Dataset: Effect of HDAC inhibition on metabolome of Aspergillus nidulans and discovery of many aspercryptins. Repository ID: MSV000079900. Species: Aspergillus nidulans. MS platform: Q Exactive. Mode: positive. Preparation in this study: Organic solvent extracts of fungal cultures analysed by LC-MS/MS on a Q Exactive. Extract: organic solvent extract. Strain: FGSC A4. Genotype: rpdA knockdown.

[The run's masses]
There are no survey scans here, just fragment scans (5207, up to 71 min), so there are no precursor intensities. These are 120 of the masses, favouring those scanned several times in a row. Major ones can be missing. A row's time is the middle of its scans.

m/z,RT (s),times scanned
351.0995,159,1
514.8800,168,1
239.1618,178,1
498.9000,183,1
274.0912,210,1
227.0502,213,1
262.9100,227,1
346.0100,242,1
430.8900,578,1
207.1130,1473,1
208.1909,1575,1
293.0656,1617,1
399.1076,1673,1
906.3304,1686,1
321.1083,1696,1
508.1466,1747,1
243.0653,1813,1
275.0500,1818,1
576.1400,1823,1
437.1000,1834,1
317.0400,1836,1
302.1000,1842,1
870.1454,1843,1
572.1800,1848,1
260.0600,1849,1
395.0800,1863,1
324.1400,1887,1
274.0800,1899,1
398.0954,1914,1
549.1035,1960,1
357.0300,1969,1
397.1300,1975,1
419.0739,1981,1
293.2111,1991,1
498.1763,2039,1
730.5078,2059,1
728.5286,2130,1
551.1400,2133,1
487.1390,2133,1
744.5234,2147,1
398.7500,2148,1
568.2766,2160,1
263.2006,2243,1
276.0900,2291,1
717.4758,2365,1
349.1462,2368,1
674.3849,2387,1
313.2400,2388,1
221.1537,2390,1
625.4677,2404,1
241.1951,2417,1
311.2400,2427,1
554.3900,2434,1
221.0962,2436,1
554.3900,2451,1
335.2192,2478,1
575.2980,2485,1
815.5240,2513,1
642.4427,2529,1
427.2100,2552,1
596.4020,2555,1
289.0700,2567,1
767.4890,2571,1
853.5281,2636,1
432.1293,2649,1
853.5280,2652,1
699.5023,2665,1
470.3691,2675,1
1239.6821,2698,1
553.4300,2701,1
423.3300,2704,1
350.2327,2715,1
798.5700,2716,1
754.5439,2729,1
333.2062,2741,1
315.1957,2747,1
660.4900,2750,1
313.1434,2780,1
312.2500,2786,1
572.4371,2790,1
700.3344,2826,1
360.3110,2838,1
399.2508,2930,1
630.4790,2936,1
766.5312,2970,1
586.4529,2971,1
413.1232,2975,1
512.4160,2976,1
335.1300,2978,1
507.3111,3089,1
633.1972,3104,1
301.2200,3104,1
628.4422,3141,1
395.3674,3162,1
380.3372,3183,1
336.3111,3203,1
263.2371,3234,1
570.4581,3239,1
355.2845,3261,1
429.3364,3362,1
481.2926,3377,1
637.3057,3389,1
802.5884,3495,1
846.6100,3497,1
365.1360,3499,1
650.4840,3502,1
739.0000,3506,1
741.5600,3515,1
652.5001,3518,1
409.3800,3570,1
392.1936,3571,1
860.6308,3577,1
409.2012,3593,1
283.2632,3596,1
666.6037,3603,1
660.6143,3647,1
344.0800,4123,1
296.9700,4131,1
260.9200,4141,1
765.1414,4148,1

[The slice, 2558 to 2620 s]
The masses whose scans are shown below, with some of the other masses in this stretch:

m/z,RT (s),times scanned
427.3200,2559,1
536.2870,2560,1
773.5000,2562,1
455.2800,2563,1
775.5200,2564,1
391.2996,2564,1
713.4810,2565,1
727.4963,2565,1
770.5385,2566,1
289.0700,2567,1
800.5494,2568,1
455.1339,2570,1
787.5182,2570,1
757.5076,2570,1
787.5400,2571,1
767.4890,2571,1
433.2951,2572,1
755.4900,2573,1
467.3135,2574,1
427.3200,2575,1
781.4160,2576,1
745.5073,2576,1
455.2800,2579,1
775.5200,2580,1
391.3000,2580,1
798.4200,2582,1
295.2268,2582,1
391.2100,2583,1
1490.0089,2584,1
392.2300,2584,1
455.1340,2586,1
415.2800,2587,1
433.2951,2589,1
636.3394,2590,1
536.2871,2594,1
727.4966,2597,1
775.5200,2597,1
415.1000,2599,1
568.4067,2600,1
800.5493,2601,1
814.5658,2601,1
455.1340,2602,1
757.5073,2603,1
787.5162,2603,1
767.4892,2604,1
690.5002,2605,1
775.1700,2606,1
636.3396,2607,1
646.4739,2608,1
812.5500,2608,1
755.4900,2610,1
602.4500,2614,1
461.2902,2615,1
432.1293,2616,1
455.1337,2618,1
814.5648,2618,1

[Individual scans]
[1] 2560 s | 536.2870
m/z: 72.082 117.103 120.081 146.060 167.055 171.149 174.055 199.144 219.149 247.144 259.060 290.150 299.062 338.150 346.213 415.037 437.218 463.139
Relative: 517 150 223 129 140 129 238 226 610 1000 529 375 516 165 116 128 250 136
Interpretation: Likely formula C29H37N5O5 ([M+H]+, ion C29H38N5O5+).
Chance of each structure for C29H37N5O5 [M+H]+:
  CC(C)C1NC(=O)C(Cc2ccccc2)NC(=O)C(CC(=O)c2ccccc2N)NC(=O)C(C(C)C)NC1=O (in silico) (10%)
  something else (90%)
Peak assignments:
  m/z 437.218 C24H29N4O4+ (loss of C5H9NO)
  m/z 346.213 C19H28N3O3+
  m/z 338.150 C19H20N3O3+
  m/z 290.150 C15H20N3O3+
  m/z 259.060 C14H11O5+
  m/z 247.144 C14H19N2O2+
  m/z 219.149 C13H19N2O+
  m/z 199.144 C10H19N2O2+
  m/z 174.055 C10H8NO2+
  m/z 171.149 C9H19N2O+
  m/z 146.060 C9H8NO+
  m/z 120.081 C8H10N+
  m/z 117.103 C5H13N2O+
  m/z 72.082 C4H10N+

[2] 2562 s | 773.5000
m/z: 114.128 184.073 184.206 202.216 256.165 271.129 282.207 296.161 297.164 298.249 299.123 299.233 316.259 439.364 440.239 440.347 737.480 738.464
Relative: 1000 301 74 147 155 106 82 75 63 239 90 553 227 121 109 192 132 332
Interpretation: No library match. Formula: undetermined. Neutral losses: H2O + NH3 to 738.464, 2 H2O to 737.480. Low-mass fragments fit 114.128 C7H16N+.

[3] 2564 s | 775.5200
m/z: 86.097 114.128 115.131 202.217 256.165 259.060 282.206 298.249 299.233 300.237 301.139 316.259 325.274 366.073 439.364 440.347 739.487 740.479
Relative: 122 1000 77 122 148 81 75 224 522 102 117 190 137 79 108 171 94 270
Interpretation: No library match. Formula: undetermined. Low-mass fragments fit 114.128 C7H16N+, 86.097 C5H12N+.

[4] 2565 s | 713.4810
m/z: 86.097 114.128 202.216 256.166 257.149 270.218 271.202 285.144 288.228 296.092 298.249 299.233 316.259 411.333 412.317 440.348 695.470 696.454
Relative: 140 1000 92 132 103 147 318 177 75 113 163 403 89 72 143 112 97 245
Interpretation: Tentative composition C35H65N6O9+.
Peak assignments:
  m/z 696.454 C35H62N5O9+ (loss of NH3)
  m/z 695.470 C35H63N6O8+ (loss of H2O)
  m/z 411.333 C22H43N4O3+
  m/z 316.259 C16H34N3O3+
  m/z 299.233 C16H31N2O3+
  m/z 298.249 C16H32N3O2+
  m/z 296.092 C17H14NO4+
  m/z 288.228 C14H30N3O3+
  m/z 285.144 C13H21N2O5+
  m/z 271.202 C14H27N2O3+
  m/z 270.218 C14H28N3O2+
  m/z 257.149 C12H21N2O4+
  m/z 256.166 C12H22N3O3+
  m/z 202.216 C12H28NO+
  m/z 114.128 C7H16N+
  m/z 86.097 C5H12N+

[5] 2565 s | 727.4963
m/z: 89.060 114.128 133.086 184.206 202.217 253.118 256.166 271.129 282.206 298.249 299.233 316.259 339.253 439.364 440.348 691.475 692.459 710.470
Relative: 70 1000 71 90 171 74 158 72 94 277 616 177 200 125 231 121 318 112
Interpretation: Tentative composition C36H67N6O9+.
Peak assignments:
  m/z 710.470 C36H64N5O9+ (loss of NH3)
  m/z 692.459 C36H62N5O8+ (loss of H2O + NH3)
  m/z 691.475 C36H63N6O7+ (loss of 2 H2O)
  m/z 439.364 C24H47N4O3+
  m/z 316.259 C16H34N3O3+
  m/z 299.233 C16H31N2O3+
  m/z 298.249 C16H32N3O2+
  m/z 282.206 C16H28NO3+
  m/z 271.129 C12H19N2O5+
  m/z 256.166 C12H22N3O3+
  m/z 253.118 C12H17N2O4+
  m/z 202.217 C12H28NO+
  m/z 184.206 C12H26N+
  m/z 114.128 C7H16N+

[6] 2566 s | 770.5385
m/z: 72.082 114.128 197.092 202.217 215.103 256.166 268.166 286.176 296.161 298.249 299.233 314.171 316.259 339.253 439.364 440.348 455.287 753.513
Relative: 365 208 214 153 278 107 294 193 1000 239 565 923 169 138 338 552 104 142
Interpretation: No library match. Formula: undetermined. Neutral losses: NH3 to 753.513. Low-mass fragments fit 114.128 C7H16N+, 72.082 C4H10N+.

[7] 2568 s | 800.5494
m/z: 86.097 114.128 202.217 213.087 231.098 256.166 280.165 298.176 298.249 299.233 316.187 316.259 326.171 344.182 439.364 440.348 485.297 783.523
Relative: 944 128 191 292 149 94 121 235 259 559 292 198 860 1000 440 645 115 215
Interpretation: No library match. Formula: undetermined. Neutral losses: NH3 to 783.523. Low-mass fragments fit 114.128 C7H16N+, 86.097 C5H12N+. Often a marker: 86.097 (leucine or isoleucine immonium); isomers are possible.

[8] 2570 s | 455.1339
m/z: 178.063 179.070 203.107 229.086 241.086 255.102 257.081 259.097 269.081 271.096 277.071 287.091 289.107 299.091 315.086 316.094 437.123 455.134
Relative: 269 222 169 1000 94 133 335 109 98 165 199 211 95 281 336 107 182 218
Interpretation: Likely formula C24H22O9 ([M+H]+, ion C24H23O9+).
Peak assignments:
  m/z 455.134 precursor
  m/z 437.123 C24H21O8+ (loss of H2O)
  m/z 316.094 C17H16O6+•
  m/z 315.086 C17H15O6+
  m/z 299.091 C17H15O5+
  m/z 289.107 C16H17O5+
  m/z 287.091 C16H15O5+
  m/z 277.071 C14H13O6+
  m/z 271.096 C16H15O4+
  m/z 269.081 C16H13O4+
  m/z 259.097 C15H15O4+
  m/z 257.081 C15H13O4+
  m/z 255.102 C16H15O3+
  m/z 241.086 C15H13O3+
  m/z 229.086 C14H13O3+
  m/z 203.107 C13H15O2+
  m/z 179.070 C10H11O3+
  m/z 178.063 C10H10O3+•

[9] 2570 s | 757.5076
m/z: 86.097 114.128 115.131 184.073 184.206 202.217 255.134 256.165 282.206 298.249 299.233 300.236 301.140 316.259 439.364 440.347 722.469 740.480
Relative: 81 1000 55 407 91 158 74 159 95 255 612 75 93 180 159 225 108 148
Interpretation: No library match. Formula: undetermined. Neutral losses: H2O + NH3 to 722.469. Low-mass fragments fit 114.128 C7H16N+, 86.097 C5H12N+.

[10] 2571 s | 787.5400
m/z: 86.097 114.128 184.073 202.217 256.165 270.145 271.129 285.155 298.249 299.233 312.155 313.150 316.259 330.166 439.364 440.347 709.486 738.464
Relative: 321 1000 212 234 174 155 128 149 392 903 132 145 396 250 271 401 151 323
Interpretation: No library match. Formula: undetermined. Low-mass fragments fit 114.128 C7H16N+, 86.097 C5H12N+.

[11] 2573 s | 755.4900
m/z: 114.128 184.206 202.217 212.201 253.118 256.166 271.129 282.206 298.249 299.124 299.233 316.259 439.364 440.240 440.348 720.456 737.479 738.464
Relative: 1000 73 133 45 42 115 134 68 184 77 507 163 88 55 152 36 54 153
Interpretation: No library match. Formula: undetermined. Neutral losses: NH3 to 738.464. Low-mass fragments fit 114.128 C7H16N+.

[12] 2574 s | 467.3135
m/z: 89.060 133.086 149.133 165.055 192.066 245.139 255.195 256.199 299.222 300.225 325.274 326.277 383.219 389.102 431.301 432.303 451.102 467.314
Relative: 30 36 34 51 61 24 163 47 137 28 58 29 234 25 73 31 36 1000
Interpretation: Tentative composition C28H44NaO4+.
Peak assignments:
  m/z 467.314 precursor
  m/z 383.219 C22H32NaO4+ (loss of C6H12)
  m/z 255.195 C15H27O3+
  m/z 165.055 C9H9O3+
  m/z 149.133 C11H17+

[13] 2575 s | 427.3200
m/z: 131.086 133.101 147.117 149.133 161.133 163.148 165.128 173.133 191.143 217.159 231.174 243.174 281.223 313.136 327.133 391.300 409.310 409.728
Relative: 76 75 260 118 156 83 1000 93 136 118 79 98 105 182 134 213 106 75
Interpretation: Tentative composition C28H43O3+. A better scan would help confirm this.
Peak assignments:
  m/z 409.310 C28H41O2+ (loss of H2O)
  m/z 391.300 C28H39O+ (loss of 2 H2O)
  m/z 243.174 C17H23O+
  m/z 231.174 C16H23O+
  m/z 217.159 C15H21O+
  m/z 191.143 C13H19O+
  m/z 173.133 C13H17+
  m/z 165.128 C11H17O+
  m/z 163.148 C12H19+
  m/z 161.133 C12H17+
  m/z 149.133 C11H17+
  m/z 147.117 C11H15+
  m/z 133.101 C10H13+
  m/z 131.086 C10H11+

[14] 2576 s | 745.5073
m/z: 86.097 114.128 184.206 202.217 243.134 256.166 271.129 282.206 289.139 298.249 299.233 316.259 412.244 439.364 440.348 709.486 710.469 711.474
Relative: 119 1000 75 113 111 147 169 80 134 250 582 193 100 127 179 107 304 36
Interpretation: Likely formula C36H68N6O10 ([M+H]+, ion C36H69N6O10+). Likely class: Carboxylic acids and derivatives.
Peak assignments:
  m/z 710.469 C36H64N5O9+ (loss of H2O + NH3)
  m/z 709.486 C36H65N6O8+ (loss of 2 H2O)
  m/z 439.364 C24H47N4O3+
  m/z 412.244 C20H34N3O6+
  m/z 316.259 C16H34N3O3+
  m/z 299.233 C16H31N2O3+
  m/z 298.249 C16H32N3O2+
  m/z 289.139 C12H21N2O6+
  m/z 282.206 C16H28NO3+
  m/z 271.129 C12H19N2O5+
  m/z 256.166 C12H22N3O3+
  m/z 243.134 C11H19N2O4+
  m/z 202.217 C12H28NO+
  m/z 184.206 C12H26N+
  m/z 114.128 C7H16N+
  m/z 86.097 C5H12N+

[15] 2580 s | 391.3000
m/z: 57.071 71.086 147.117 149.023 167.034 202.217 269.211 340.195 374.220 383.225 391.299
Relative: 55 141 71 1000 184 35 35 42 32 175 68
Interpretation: The ion is C28H39O+. This ion alone may not settle the call. Much of the strong signal is not assigned to this ion.

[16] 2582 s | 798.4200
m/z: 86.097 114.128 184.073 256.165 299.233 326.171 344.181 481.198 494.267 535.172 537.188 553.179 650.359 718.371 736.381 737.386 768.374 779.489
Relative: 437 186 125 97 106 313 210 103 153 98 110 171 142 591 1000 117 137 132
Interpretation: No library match. Formula: undetermined. Low-mass fragments fit 114.128 C7H16N+, 86.097 C5H12N+.

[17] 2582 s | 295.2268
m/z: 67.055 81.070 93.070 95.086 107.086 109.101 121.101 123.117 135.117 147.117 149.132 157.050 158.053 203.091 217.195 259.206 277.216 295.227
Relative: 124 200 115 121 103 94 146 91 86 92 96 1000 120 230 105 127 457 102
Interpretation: The ion is C18H31O3+.
Peak assignments:
  m/z 295.227 precursor
  m/z 277.216 C18H29O2+ (loss of H2O)
  m/z 259.206 C18H27O+ (loss of 2 H2O)
  m/z 217.195 C16H25+ (loss of C2H6O3)
  m/z 149.132 C11H17+
  m/z 147.117 C11H15+
  m/z 135.117 C10H15+
  m/z 123.117 C9H15+
  m/z 121.101 C9H13+
  m/z 109.101 C8H13+
  m/z 107.086 C8H11+
  m/z 95.086 C7H11+
  m/z 93.070 C7H9+
  m/z 81.070 C6H9+
  m/z 67.055 C5H7+

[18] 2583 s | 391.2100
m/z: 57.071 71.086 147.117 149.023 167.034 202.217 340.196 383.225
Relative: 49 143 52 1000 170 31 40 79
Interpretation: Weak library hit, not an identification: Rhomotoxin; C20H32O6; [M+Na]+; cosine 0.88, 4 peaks. Formula: undetermined. Low-mass fragments fit 147.117 C11H15+, 71.086 C5H11+.

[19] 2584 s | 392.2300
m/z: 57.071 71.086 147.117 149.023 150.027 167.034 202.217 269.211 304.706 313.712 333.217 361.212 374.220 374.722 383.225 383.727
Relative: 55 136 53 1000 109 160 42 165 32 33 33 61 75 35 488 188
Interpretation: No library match. Formula: undetermined. Low-mass fragments fit 147.117 C11H15+, 71.086 C5H11+, 57.071 C4H9+.

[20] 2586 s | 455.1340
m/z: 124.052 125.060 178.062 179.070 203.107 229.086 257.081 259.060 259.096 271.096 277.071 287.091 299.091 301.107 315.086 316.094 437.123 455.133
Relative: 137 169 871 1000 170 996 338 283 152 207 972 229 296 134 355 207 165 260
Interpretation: Likely formula C24H22O9 ([M+H]+, ion C24H23O9+).
Peak assignments:
  m/z 455.133 precursor
  m/z 437.123 C24H21O8+ (loss of H2O)
  m/z 316.094 C17H16O6+•
  m/z 315.086 C17H15O6+
  m/z 301.107 C17H17O5+
  m/z 299.091 C17H15O5+
  m/z 287.091 C16H15O5+
  m/z 277.071 C14H13O6+
  m/z 271.096 C16H15O4+
  m/z 259.096 C15H15O4+
  m/z 259.060 C14H11O5+
  m/z 257.081 C15H13O4+
  m/z 229.086 C14H13O3+
  m/z 203.107 C13H15O2+
  m/z 179.070 C10H11O3+
  m/z 178.062 C10H10O3+•
  m/z 125.060 C7H9O2+
  m/z 124.052 C7H8O2+•

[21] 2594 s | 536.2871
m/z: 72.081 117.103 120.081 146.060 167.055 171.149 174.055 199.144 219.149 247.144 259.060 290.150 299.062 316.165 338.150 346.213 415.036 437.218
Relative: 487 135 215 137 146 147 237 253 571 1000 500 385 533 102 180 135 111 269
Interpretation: Likely formula C29H37N5O5 ([M+H]+, ion C29H38N5O5+).
Chance of each structure for C29H37N5O5 [M+H]+:
  CC(C)C1NC(=O)C(Cc2ccccc2)NC(=O)C(CC(=O)c2ccccc2N)NC(=O)C(C(C)C)NC1=O (in silico) (10%)
  something else (90%)
Peak assignments:
  m/z 437.218 C24H29N4O4+ (loss of C5H9NO)
  m/z 346.213 C19H28N3O3+
  m/z 338.150 C19H20N3O3+
  m/z 316.165 C17H22N3O3+
  m/z 290.150 C15H20N3O3+
  m/z 259.060 C14H11O5+
  m/z 247.144 C14H19N2O2+
  m/z 219.149 C13H19N2O+
  m/z 199.144 C10H19N2O2+
  m/z 174.055 C10H8NO2+
  m/z 171.149 C9H19N2O+
  m/z 146.060 C9H8NO+
  m/z 120.081 C8H10N+
  m/z 117.103 C5H13N2O+
  m/z 72.081 C4H10N+

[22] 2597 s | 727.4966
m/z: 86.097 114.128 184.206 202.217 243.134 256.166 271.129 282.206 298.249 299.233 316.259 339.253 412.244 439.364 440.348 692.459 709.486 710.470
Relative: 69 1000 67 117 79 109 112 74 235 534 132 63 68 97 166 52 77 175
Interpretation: Tentative composition C36H67N6O9+.
Peak assignments:
  m/z 710.470 C36H64N5O9+ (loss of NH3)
  m/z 709.486 C36H65N6O8+ (loss of H2O)
  m/z 692.459 C36H62N5O8+ (loss of H2O + NH3)
  m/z 439.364 C24H47N4O3+
  m/z 316.259 C16H34N3O3+
  m/z 299.233 C16H31N2O3+
  m/z 298.249 C16H32N3O2+
  m/z 282.206 C16H28NO3+
  m/z 271.129 C12H19N2O5+
  m/z 256.166 C12H22N3O3+
  m/z 243.134 C11H19N2O4+
  m/z 202.217 C12H28NO+
  m/z 184.206 C12H26N+
  m/z 114.128 C7H16N+
  m/z 86.097 C5H12N+

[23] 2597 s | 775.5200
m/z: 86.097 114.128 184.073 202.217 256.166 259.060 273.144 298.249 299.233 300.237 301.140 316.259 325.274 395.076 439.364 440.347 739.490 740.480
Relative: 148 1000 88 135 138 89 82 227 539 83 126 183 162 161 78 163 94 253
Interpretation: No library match. Formula: undetermined. Low-mass fragments fit 114.128 C7H16N+, 86.097 C5H12N+.

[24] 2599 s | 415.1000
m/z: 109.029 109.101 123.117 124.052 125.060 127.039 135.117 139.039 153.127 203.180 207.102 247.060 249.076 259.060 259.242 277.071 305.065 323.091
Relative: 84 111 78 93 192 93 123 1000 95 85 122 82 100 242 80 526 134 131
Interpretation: Likely formula C21H18O9 ([M+H]+, ion C21H19O9+). A better scan would help confirm this.
Peak assignments:
  m/z 323.091 C19H15O5+ (loss of C2H4O4)
  m/z 305.065 C15H13O7+
  m/z 277.071 C14H13O6+
  m/z 259.060 C14H11O5+
  m/z 249.076 C13H13O5+
  m/z 247.060 C13H11O5+
  m/z 139.039 C7H7O3+
  m/z 127.039 C6H7O3+
  m/z 125.060 C7H9O2+
  m/z 109.029 C6H5O2+

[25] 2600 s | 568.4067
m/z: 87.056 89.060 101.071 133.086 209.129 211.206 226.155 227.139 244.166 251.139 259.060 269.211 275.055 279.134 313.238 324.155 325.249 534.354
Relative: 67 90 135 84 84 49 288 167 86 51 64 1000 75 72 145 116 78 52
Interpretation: Likely CCCCCCCCCCCCCC(=O)NC(CC(N)=O)C(=O)NC(CCC(N)=O)C(=O)NC(C=O)CC(C)C or a close isomer (C29H53N5O6, [M+H]+). Likely class: Carboxylic acids and derivatives.
Peak assignments:
  m/z 325.249 C18H33N2O3+
  m/z 324.155 C15H22N3O5+
  m/z 313.238 C18H33O4+
  m/z 279.134 C14H19N2O4+
  m/z 275.055 C14H11O6+
  m/z 269.211 C16H29O3+
  m/z 259.060 C14H11O5+
  m/z 251.139 C13H19N2O3+
  m/z 244.166 C11H22N3O3+
  m/z 227.139 C11H19N2O3+
  m/z 226.155 C11H20N3O2+
  m/z 211.206 C14H27O+
  m/z 209.129 C11H17N2O2+
  m/z 101.071 C4H9N2O+
  m/z 87.056 C3H7N2O+

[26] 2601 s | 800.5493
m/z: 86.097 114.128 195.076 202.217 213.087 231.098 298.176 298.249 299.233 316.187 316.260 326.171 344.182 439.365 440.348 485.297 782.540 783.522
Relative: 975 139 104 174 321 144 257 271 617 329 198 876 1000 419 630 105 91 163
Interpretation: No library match. Formula: undetermined. Neutral losses: NH3 to 783.522. Low-mass fragments fit 114.128 C7H16N+, 86.097 C5H12N+. Often a marker: 86.097 (leucine or isoleucine immonium); isomers are possible.

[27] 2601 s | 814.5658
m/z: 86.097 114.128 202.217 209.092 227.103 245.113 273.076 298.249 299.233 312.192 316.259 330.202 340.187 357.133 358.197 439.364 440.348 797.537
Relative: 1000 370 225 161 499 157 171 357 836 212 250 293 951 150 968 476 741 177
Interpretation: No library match. Formula: undetermined. Low-mass fragments fit 114.128 C7H16N+, 86.097 C5H12N+.

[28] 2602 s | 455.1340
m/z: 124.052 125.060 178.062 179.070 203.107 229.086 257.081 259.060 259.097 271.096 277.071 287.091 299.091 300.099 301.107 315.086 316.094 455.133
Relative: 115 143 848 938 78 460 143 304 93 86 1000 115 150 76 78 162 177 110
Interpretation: Likely formula C24H22O9 ([M+H]+, ion C24H23O9+).
Peak assignments:
  m/z 455.133 precursor
  m/z 316.094 C17H16O6+•
  m/z 315.086 C17H15O6+
  m/z 301.107 C17H17O5+
  m/z 299.091 C17H15O5+
  m/z 287.091 C16H15O5+
  m/z 277.071 C14H13O6+
  m/z 271.096 C16H15O4+
  m/z 259.097 C15H15O4+
  m/z 259.060 C14H11O5+
  m/z 257.081 C15H13O4+
  m/z 229.086 C14H13O3+
  m/z 203.107 C13H15O2+
  m/z 179.070 C10H11O3+
  m/z 178.062 C10H10O3+•
  m/z 125.060 C7H9O2+
  m/z 124.052 C7H8O2+•

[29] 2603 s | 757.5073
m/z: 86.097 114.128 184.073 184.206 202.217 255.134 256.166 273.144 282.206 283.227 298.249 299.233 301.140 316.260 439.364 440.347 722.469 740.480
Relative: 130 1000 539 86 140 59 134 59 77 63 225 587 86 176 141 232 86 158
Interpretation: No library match. Candidate ion formulas, none certain: C40H70N4NaO8+ 0.11. Neutral losses: NH3 to 740.480. Low-mass fragments fit 114.128 C7H16N+, 86.097 C5H12N+.

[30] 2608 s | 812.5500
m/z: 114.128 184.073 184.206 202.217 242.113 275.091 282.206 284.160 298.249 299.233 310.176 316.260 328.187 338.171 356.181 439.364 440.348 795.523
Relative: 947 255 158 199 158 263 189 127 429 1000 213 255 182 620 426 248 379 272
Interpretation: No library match. Formula: undetermined. Neutral losses: NH3 to 795.523. Low-mass fragments fit 114.128 C7H16N+.

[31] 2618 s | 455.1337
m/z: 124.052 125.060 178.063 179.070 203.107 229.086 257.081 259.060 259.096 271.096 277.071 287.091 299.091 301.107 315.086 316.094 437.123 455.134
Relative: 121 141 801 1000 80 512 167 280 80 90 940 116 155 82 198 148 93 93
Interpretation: Likely formula C24H22O9 ([M+H]+, ion C24H23O9+).
Peak assignments:
  m/z 455.134 precursor
  m/z 437.123 C24H21O8+ (loss of H2O)
  m/z 316.094 C17H16O6+•
  m/z 315.086 C17H15O6+
  m/z 301.107 C17H17O5+
  m/z 299.091 C17H15O5+
  m/z 287.091 C16H15O5+
  m/z 277.071 C14H13O6+
  m/z 271.096 C16H15O4+
  m/z 259.096 C15H15O4+
  m/z 259.060 C14H11O5+
  m/z 257.081 C15H13O4+
  m/z 229.086 C14H13O3+
  m/z 203.107 C13H15O2+
  m/z 179.070 C10H11O3+
  m/z 178.063 C10H10O3+•
  m/z 125.060 C7H9O2+
  m/z 124.052 C7H8O2+•

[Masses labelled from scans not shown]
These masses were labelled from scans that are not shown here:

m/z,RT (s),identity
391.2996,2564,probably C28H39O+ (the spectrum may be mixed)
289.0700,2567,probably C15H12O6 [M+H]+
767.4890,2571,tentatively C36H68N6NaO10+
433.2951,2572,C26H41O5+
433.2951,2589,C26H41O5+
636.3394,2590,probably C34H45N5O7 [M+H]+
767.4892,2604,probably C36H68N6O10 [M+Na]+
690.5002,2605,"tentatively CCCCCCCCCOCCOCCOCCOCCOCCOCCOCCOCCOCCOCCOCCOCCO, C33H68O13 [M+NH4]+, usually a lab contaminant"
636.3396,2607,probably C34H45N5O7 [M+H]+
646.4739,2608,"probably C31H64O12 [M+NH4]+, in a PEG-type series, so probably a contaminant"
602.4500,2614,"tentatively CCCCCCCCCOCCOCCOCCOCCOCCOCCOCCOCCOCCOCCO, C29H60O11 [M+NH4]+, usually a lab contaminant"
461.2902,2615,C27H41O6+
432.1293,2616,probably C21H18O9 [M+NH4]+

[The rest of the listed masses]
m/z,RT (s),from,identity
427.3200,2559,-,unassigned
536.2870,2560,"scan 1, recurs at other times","probably C29H37N5O5 [M+H]+ (perhaps background, or a peak's tail)"
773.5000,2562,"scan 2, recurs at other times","unassigned (perhaps background, or a peak's tail)"
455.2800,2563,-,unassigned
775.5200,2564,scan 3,unassigned
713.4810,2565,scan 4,tentatively C35H65N6O9+
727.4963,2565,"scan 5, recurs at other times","tentatively C36H67N6O9+ (perhaps background, or a peak's tail)"
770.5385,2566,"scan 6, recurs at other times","unassigned (perhaps background, or a peak's tail)"
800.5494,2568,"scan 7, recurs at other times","unassigned (perhaps background, or a peak's tail)"
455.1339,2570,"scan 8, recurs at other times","probably C24H22O9 [M+H]+ (perhaps background, or a peak's tail)"
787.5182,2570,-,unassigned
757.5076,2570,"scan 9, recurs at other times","unassigned (perhaps background, or a peak's tail)"
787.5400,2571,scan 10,unassigned
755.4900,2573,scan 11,unassigned
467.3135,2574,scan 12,tentatively C28H44NaO4+
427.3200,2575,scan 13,tentatively C28H43O3+
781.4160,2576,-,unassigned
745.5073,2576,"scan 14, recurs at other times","probably C36H68N6O10 [M+H]+ (perhaps background, or a peak's tail)"
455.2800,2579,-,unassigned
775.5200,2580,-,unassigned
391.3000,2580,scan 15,probably C28H39O+ (the spectrum may be mixed)
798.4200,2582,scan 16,unassigned
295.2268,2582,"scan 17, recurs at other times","C18H31O3+ (perhaps background, or a peak's tail)"
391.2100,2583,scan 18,unassigned
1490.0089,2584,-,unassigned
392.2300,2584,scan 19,unassigned
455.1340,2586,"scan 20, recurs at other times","probably C24H22O9 [M+H]+ (perhaps background, or a peak's tail)"
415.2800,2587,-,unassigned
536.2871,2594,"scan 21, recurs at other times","probably C29H37N5O5 [M+H]+ (perhaps background, or a peak's tail)"
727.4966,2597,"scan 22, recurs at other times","tentatively C36H67N6O9+ (perhaps background, or a peak's tail)"
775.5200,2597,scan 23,unassigned
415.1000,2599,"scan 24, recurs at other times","probably C21H18O9 [M+H]+ (perhaps background, or a peak's tail)"
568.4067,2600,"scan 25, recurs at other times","likely CCCCCCCCCCCCCC(=O)NC(CC(N)=O)C(=O)NC(CCC(N)=O)C(=O)NC(C=O)CC(C)C or an isomer, C29H53N5O6 [M+H]+ (perhaps background, or a peak's tail)"
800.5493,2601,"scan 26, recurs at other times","unassigned (perhaps background, or a peak's tail)"
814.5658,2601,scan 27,unassigned
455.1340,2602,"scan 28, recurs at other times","probably C24H22O9 [M+H]+ (perhaps background, or a peak's tail)"
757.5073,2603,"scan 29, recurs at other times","unassigned (perhaps background, or a peak's tail)"
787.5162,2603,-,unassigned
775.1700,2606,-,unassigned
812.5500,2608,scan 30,unassigned
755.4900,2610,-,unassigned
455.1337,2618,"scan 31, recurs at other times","probably C24H22O9 [M+H]+ (perhaps background, or a peak's tail)"
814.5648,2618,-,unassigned